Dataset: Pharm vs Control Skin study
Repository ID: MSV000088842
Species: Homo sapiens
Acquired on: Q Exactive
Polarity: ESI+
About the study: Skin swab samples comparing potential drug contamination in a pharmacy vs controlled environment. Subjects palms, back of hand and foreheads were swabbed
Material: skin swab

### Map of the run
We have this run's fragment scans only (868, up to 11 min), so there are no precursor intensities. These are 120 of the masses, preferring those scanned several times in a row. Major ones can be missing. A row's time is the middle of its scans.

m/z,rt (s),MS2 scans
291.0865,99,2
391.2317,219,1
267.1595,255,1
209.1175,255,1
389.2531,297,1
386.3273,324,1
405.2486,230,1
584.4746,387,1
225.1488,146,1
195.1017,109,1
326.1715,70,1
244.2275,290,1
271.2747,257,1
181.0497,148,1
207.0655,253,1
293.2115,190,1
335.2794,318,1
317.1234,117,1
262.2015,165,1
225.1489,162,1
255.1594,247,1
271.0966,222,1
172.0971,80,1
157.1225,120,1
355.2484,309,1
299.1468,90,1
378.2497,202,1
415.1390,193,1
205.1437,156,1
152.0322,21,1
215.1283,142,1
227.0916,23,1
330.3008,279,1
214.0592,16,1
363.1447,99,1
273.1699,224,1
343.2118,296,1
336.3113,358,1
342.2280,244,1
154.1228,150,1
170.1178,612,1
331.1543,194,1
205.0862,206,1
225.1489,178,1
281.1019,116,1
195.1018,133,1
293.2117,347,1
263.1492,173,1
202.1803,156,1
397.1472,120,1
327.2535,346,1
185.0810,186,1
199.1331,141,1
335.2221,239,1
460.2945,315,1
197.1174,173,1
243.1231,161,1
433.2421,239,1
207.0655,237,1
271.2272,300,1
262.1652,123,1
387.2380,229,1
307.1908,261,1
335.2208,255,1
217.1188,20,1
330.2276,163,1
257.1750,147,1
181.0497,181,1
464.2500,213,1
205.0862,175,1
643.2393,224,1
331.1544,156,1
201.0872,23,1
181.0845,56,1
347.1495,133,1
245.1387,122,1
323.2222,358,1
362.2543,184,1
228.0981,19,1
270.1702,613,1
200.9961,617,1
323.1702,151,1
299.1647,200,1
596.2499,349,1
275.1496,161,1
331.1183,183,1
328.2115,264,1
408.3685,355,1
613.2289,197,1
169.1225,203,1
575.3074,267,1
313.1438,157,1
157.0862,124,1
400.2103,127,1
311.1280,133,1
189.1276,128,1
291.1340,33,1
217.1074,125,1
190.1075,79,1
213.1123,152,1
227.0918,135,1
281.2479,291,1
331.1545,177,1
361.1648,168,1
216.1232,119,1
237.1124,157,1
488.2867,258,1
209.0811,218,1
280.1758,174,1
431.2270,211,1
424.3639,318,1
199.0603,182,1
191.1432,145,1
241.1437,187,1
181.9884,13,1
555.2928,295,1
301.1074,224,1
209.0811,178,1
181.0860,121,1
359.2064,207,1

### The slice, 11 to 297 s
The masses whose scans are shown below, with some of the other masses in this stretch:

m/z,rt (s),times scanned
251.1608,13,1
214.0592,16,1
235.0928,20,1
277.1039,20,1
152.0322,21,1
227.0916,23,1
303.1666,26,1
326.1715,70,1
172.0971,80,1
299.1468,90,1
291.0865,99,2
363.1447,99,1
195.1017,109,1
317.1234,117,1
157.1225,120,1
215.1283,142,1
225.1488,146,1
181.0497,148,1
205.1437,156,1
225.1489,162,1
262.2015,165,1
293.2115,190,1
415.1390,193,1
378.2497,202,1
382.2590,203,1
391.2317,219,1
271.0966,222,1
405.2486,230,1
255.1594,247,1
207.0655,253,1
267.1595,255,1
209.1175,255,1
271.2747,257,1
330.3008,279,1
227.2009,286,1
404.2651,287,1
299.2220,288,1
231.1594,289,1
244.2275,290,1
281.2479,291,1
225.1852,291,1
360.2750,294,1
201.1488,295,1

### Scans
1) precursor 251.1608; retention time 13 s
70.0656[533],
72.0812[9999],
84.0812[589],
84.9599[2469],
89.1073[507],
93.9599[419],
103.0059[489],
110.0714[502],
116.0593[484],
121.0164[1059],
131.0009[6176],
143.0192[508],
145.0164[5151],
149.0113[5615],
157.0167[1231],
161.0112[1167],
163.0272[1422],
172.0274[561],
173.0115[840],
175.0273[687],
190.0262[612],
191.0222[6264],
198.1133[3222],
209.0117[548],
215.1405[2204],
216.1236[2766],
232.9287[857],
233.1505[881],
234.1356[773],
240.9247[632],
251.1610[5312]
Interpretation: The ion is C10H23N2O5+. This scan alone may not settle the call. Much of the strong signal is not assigned to this ion.

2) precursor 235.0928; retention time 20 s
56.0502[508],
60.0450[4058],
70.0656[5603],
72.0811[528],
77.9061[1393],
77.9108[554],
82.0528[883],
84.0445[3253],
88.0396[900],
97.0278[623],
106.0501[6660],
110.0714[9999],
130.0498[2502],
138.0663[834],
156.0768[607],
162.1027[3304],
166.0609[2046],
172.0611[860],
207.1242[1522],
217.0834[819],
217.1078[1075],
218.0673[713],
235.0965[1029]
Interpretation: C8H15N2O6+; most likely C8H14N2O6 as [M+H]+. No structure assigned. Likely class: Carboxylic acids and derivatives.
Ranked candidates for C8H14N2O6 [M+H]+:
- 0.43 NC(CCC(=O)NC(CO)C(=O)O)C(=O)O
- 0.05 H-glu-ser-oh, NC(CCC(=O)O)C(=O)NC(CO)C(=O)O
- 0.52 other
Assigned peaks:
- m/z 172.0611 C7H10NO4+
- m/z 130.0498 C5H8NO3+
- m/z 106.0501 C3H8NO3+
- m/z 97.0278 C5H5O2+
- m/z 88.0396 C3H6NO2+
- m/z 84.0445 C4H6NO+
- m/z 72.0811 C4H10N+
- m/z 70.0656 C4H8N+
- m/z 60.0450 C2H6NO+
- m/z 56.0502 C3H6N+

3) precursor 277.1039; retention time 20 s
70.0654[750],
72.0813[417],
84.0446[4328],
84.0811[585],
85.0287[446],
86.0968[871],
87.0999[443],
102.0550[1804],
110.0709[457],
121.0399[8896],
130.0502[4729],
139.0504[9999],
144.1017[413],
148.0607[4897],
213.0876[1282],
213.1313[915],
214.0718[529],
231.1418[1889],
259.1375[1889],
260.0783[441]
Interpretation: C10H17N2O7+; most likely C10H16N2O7 as [M+H]+. No structure assigned. Likely class: Carboxylic acids and derivatives.
Ranked candidates for C10H16N2O7 [M+H]+:
- 0.18 .gamma.-Glutamyl-L-glutamic Acid, NC(CCC(=O)NC(CCC(=O)O)C(=O)O)C(=O)O
- 0.03 Glu-glu, NC(CCC(=O)O)C(=O)NC(CCC(=O)O)C(=O)O
- 0.79 other
Assigned peaks:
- m/z 214.0718 C9H12NO5+
- m/z 213.0876 C9H13N2O4+
- m/z 148.0607 C5H10NO4+
- m/z 144.1017 C7H14NO2+
- m/z 139.0504 C6H7N2O2+
- m/z 130.0502 C5H8NO3+
- m/z 121.0399 C6H5N2O+
- m/z 102.0550 C4H8NO2+
- m/z 86.0968 C5H12N+
- m/z 85.0287 C4H5O2+
- m/z 84.0811 C5H10N+
- m/z 84.0446 C4H6NO+
- m/z 72.0813 C4H10N+
- m/z 70.0654 C4H8N+

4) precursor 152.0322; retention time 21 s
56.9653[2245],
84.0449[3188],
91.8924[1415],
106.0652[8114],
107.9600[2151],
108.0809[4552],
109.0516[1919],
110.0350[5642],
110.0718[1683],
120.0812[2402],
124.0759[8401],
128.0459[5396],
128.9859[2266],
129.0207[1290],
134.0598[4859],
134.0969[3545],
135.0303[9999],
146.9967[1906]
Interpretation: By mass alone: 135.0303 C5H3N4O+, 110.0350 C4H4N3O+, 84.0449 C4H6NO+. Possible markers: 84.0449 (glutamate or glutamine fragment). No formula scored well. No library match.

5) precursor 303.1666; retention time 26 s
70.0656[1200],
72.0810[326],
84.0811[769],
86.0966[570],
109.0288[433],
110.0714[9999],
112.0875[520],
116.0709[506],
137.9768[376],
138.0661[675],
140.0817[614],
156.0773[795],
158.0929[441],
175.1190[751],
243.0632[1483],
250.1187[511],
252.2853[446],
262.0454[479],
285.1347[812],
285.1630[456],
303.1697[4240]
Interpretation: By mass alone: 156.0773 C6H10N3O2+, 140.0817 C6H10N3O+, 138.0661 C6H8N3O+, 116.0709 C5H10NO2+, 112.0875 C5H10N3+, 110.0714 C5H8N3+, 86.0966 C5H12N+, 84.0811 C5H10N+, 70.0656 C4H8N+. Possible markers: 110.0714 (histidine immonium). Tentative formulas, best first: C12H23N4O5+, score 0.36. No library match.

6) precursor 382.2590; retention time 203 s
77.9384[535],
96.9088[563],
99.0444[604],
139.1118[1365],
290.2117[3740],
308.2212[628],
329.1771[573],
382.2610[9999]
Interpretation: Tentative composition C21H36NO5+.
Ranked candidates for C21H35NO5 [M+H]+:
- 0.42 2,3-dihydroxypropyl 4-(11-hydroxyundecylamino)benzoate, O=C(OCC(O)CO)c1ccc(NCCCCCCCCCCCO)cc1
- 0.58 other
Assigned peaks:
- m/z 382.2610 C21H36NO5+ precursor
- m/z 290.2117 C18H28NO2+
- m/z 139.1118 C9H15O+
- m/z 99.0444 C5H7O2+

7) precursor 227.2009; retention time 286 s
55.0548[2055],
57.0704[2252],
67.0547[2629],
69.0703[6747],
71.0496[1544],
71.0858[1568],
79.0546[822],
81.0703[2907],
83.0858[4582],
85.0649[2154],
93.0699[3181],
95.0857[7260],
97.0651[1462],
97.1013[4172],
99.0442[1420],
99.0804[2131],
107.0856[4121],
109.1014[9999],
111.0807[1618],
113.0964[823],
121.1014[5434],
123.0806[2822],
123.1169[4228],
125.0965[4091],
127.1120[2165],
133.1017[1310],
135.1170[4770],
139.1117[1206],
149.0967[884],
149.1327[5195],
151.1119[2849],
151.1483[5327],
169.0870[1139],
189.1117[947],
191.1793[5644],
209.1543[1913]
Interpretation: C14H27O2+; most likely C14H26O2 as [M+H]+. No structure assigned.
Assigned peaks:
- m/z 191.1793 C14H23+
- m/z 151.1483 C11H19+
- m/z 149.1327 C11H17+
- m/z 139.1117 C9H15O+
- m/z 127.1120 C8H15O+
- m/z 125.0965 C8H13O+
- m/z 123.1169 C9H15+
- m/z 121.1014 C9H13+
- m/z 113.0964 C7H13O+
- m/z 111.0807 C7H11O+
- m/z 109.1014 C8H13+
- m/z 107.0856 C8H11+
- m/z 99.0804 C6H11O+
- m/z 99.0442 C5H7O2+
- m/z 97.1013 C7H13+
- m/z 97.0651 C6H9O+
- m/z 95.0857 C7H11+
- m/z 93.0699 C7H9+
- m/z 85.0649 C5H9O+
- m/z 83.0858 C6H11+
- m/z 81.0703 C6H9+
- m/z 79.0546 C6H7+
- m/z 71.0858 C5H11+
- m/z 71.0496 C4H7O+
- m/z 69.0703 C5H9+
- m/z 67.0547 C5H7+
- m/z 57.0704 C4H9+
- m/z 55.0548 C4H7+

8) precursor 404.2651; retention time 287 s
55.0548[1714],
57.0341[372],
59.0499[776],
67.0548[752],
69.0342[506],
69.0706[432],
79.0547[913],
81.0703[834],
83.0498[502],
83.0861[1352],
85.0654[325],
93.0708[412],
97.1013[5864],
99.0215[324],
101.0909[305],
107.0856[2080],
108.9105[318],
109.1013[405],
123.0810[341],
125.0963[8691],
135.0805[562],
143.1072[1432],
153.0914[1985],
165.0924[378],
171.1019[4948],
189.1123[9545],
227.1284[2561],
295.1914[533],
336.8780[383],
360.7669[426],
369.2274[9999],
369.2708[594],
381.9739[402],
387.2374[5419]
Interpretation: C20H38NO7+; most likely C20H34O7 as [M+NH4]+. No structure assigned.
Assigned peaks:
- m/z 387.2374 C20H35O7+
- m/z 369.2274 C20H33O6+
- m/z 295.1914 C17H27O4+
- m/z 227.1284 C12H19O4+
- m/z 189.1123 C9H17O4+
- m/z 171.1019 C9H15O3+
- m/z 153.0914 C9H13O2+
- m/z 143.1072 C8H15O2+
- m/z 135.0805 C9H11O+
- m/z 125.0963 C8H13O+
- m/z 109.1013 C8H13+
- m/z 107.0856 C8H11+
- m/z 97.1013 C7H13+
- m/z 93.0708 C7H9+
- m/z 83.0861 C6H11+
- m/z 83.0498 C5H7O+
- m/z 81.0703 C6H9+
- m/z 79.0547 C6H7+
- m/z 69.0706 C5H9+
- m/z 69.0342 C4H5O+
- m/z 67.0548 C5H7+
- m/z 59.0499 C3H7O+
- m/z 55.0548 C4H7+

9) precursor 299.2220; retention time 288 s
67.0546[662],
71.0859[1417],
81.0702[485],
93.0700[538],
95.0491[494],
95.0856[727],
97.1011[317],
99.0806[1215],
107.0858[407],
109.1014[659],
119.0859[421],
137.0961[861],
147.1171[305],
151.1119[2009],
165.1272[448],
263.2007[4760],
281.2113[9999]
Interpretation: Level 3: related to FA 18:2;O, with +O -CH2 (+1.9793 Da). Ion C17H31O4+, neutral C17H30O4. Treat the relationship as a lead only.
Assigned peaks:
- m/z 281.2113 C17H29O3+
- m/z 263.2007 C17H27O2+
- m/z 165.1272 C11H17O+
- m/z 151.1119 C10H15O+
- m/z 147.1171 C11H15+
- m/z 137.0961 C9H13O+
- m/z 119.0859 C9H11+
- m/z 109.1014 C8H13+
- m/z 107.0858 C8H11+
- m/z 99.0806 C6H11O+
- m/z 97.1011 C7H13+
- m/z 95.0856 C7H11+
- m/z 95.0491 C6H7O+
- m/z 93.0700 C7H9+
- m/z 81.0702 C6H9+

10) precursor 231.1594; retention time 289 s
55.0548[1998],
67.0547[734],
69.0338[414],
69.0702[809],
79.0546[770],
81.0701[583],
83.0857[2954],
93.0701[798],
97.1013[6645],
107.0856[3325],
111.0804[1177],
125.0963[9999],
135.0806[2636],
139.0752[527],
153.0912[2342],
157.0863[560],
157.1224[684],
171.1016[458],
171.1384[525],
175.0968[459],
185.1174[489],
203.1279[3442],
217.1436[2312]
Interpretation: C12H23O4+; most likely C12H22O4 as [M+H]+. No structure assigned. Likely class: Fatty Acyls.
Assigned peaks:
- m/z 217.1436 C11H21O4+
- m/z 203.1279 C10H19O4+
- m/z 185.1174 C10H17O3+
- m/z 175.0968 C8H15O4+
- m/z 171.1384 C10H19O2+
- m/z 171.1016 C9H15O3+
- m/z 157.1224 C9H17O2+
- m/z 157.0863 C8H13O3+
- m/z 153.0912 C9H13O2+
- m/z 135.0806 C9H11O+
- m/z 125.0963 C8H13O+
- m/z 111.0804 C7H11O+
- m/z 107.0856 C8H11+
- m/z 97.1013 C7H13+
- m/z 93.0701 C7H9+
- m/z 83.0857 C6H11+
- m/z 81.0701 C6H9+
- m/z 79.0546 C6H7+
- m/z 69.0702 C5H9+
- m/z 69.0338 C4H5O+
- m/z 67.0547 C5H7+
- m/z 55.0548 C4H7+

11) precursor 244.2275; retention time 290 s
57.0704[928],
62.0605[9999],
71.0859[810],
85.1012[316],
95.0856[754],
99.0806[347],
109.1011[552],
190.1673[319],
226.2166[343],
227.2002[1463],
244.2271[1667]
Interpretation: Level 2: N-lauroylethanolamine | C14H29NO2 | [M+H]+ | CCCCCCCCCCCC(=O)NCCO Lipid shorthand: NAE 12:0. Chain, branch and double-bond positions are not determined. (Organic nitrogen compounds > Organonitrogen compounds).
Assigned peaks:
- m/z 244.2271 C14H30NO2+ precursor
- m/z 227.2002 C14H27O2+
- m/z 226.2166 C14H28NO+
- m/z 109.1011 C8H13+
- m/z 95.0856 C7H11+
- m/z 71.0859 C5H11+
- m/z 62.0605 C2H8NO+
- m/z 57.0704 C4H9+

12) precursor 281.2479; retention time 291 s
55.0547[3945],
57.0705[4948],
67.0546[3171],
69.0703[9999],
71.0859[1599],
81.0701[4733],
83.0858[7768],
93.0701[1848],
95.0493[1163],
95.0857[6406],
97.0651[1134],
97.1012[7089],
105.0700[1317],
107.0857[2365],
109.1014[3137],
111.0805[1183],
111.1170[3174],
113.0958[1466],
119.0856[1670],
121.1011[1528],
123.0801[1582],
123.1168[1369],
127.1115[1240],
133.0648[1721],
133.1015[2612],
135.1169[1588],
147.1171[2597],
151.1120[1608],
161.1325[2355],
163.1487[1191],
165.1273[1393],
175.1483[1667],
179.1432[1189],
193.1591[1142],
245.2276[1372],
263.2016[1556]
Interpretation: The ion is C18H33O2+. Likely class: Fatty Acyls.
Assigned peaks:
- m/z 245.2276 C18H29+
- m/z 193.1591 C13H21O+
- m/z 179.1432 C12H19O+
- m/z 165.1273 C11H17O+
- m/z 163.1487 C12H19+
- m/z 151.1120 C10H15O+
- m/z 147.1171 C11H15+
- m/z 135.1169 C10H15+
- m/z 133.1015 C10H13+
- m/z 127.1115 C8H15O+
- m/z 123.1168 C9H15+
- m/z 121.1011 C9H13+
- m/z 119.0856 C9H11+
- m/z 113.0958 C7H13O+
- m/z 111.1170 C8H15+
- m/z 111.0805 C7H11O+
- m/z 109.1014 C8H13+
- m/z 107.0857 C8H11+
- m/z 105.0700 C8H9+
- m/z 97.1012 C7H13+
- m/z 97.0651 C6H9O+
- m/z 95.0857 C7H11+
- m/z 95.0493 C6H7O+
- m/z 93.0701 C7H9+
- m/z 83.0858 C6H11+
- m/z 81.0701 C6H9+
- m/z 71.0859 C5H11+
- m/z 69.0703 C5H9+
- m/z 67.0546 C5H7+
- m/z 57.0705 C4H9+
- m/z 55.0547 C4H7+

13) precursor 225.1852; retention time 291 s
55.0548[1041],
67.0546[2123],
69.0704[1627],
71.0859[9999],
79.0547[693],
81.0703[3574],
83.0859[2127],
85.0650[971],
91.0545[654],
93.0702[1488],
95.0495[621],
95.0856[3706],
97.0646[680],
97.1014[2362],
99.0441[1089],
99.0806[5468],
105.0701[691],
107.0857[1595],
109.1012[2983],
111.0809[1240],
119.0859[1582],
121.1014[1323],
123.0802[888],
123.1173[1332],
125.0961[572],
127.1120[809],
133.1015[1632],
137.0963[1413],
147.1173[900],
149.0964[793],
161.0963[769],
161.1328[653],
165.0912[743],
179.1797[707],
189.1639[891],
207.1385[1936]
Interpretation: The ion is C14H25O2+.
Assigned peaks:
- m/z 189.1639 C14H21+
- m/z 179.1797 C13H23+
- m/z 161.1328 C12H17+
- m/z 147.1173 C11H15+
- m/z 137.0963 C9H13O+
- m/z 127.1120 C8H15O+
- m/z 125.0961 C8H13O+
- m/z 123.1173 C9H15+
- m/z 121.1014 C9H13+
- m/z 119.0859 C9H11+
- m/z 111.0809 C7H11O+
- m/z 109.1012 C8H13+
- m/z 107.0857 C8H11+
- m/z 105.0701 C8H9+
- m/z 99.0806 C6H11O+
- m/z 99.0441 C5H7O2+
- m/z 97.1014 C7H13+
- m/z 97.0646 C6H9O+
- m/z 95.0856 C7H11+
- m/z 95.0495 C6H7O+
- m/z 93.0702 C7H9+
- m/z 91.0545 C7H7+
- m/z 85.0650 C5H9O+
- m/z 83.0859 C6H11+
- m/z 81.0703 C6H9+
- m/z 79.0547 C6H7+
- m/z 71.0859 C5H11+
- m/z 69.0704 C5H9+
- m/z 67.0546 C5H7+
- m/z 55.0548 C4H7+

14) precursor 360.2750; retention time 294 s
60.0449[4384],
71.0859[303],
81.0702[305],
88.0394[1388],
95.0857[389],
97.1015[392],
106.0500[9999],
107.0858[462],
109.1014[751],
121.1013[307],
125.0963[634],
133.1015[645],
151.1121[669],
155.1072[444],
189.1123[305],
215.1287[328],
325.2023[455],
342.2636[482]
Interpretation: C19H38NO5+; most likely C19H37NO5 as [M+H]+. No structure assigned. Likely class: Carboxylic acids and derivatives.
Ranked candidates for C19H37NO5 [M+H]+:
- 0.10 O=C(CCCCCCCCCCCCCCCO)NC(CO)C(=O)O (in silico)
- 0.04 3-hydroxyhexadecanoyl serine, CCCCCCCCCCCCCC(O)CC(=O)NC(CO)C(=O)O (in silico)
- 0.86 other
Assigned peaks:
- m/z 342.2636 C19H36NO4+
- m/z 155.1072 C9H15O2+
- m/z 151.1121 C10H15O+
- m/z 133.1015 C10H13+
- m/z 125.0963 C8H13O+
- m/z 109.1014 C8H13+
- m/z 107.0858 C8H11+
- m/z 106.0500 C3H8NO3+
- m/z 88.0394 C3H6NO2+
- m/z 60.0449 C2H6NO+

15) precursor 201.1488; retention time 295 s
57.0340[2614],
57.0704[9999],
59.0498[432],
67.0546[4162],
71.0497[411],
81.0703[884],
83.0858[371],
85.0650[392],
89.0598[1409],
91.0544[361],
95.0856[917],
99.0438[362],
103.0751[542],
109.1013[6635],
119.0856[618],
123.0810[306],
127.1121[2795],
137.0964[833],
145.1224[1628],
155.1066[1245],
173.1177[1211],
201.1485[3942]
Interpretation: The ion is C11H21O3+.
Assigned peaks:
- m/z 201.1485 C11H21O3+ precursor
- m/z 173.1177 C9H17O3+
- m/z 155.1066 C9H15O2+
- m/z 145.1224 C8H17O2+
- m/z 137.0964 C9H13O+
- m/z 127.1121 C8H15O+
- m/z 119.0856 C9H11+
- m/z 109.1013 C8H13+
- m/z 103.0751 C5H11O2+
- m/z 95.0856 C7H11+
- m/z 81.0703 C6H9+
- m/z 71.0497 C4H7O+
- m/z 67.0546 C5H7+
- m/z 59.0498 C3H7O+
- m/z 57.0704 C4H9+
- m/z 57.0340 C3H5O+

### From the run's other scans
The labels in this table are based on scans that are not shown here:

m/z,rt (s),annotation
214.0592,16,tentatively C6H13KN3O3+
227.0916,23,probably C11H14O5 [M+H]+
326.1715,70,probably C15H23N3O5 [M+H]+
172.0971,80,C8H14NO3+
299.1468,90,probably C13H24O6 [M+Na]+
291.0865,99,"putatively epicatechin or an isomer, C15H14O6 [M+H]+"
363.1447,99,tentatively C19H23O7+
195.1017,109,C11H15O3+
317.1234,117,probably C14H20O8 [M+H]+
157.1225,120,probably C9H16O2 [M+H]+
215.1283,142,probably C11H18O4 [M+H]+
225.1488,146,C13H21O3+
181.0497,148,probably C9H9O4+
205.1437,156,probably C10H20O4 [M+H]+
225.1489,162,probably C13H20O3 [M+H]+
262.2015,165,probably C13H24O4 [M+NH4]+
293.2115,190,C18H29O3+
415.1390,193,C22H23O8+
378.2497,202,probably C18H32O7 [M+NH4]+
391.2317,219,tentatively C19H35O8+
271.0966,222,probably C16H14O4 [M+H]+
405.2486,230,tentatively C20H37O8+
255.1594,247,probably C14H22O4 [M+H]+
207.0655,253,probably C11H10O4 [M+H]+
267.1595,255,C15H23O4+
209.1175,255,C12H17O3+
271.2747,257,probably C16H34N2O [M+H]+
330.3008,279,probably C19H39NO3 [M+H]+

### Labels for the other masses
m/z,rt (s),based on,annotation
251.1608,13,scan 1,probably C10H23N2O5+ (the spectrum may be mixed)
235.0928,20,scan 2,probably C8H14N2O6 [M+H]+
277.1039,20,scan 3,probably C10H16N2O7 [M+H]+
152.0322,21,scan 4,unknown
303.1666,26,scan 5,unknown
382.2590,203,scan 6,tentatively C21H36NO5+
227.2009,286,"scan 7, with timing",probably [M+H-NH3]+ of the molecule that gives 244.2275 (putatively N-lauroylethanolamine or an isomer)
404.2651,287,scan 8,probably C20H34O7 [M+NH4]+
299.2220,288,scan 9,C17H31O4+
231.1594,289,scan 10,probably C12H22O4 [M+H]+
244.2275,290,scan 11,"putatively N-lauroylethanolamine or an isomer, C14H29NO2 [M+H]+"
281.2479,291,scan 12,C18H33O2+
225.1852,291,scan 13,C14H25O2+
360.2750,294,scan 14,probably C19H37NO5 [M+H]+
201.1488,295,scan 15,C11H21O3+

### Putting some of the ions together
- At 290 s, 2 masses probably come from one molecule, putatively N-lauroylethanolamine or an isomer (C14H29NO2): 244.2275 [M+H]+ and 227.2009 [M+H-NH3]+.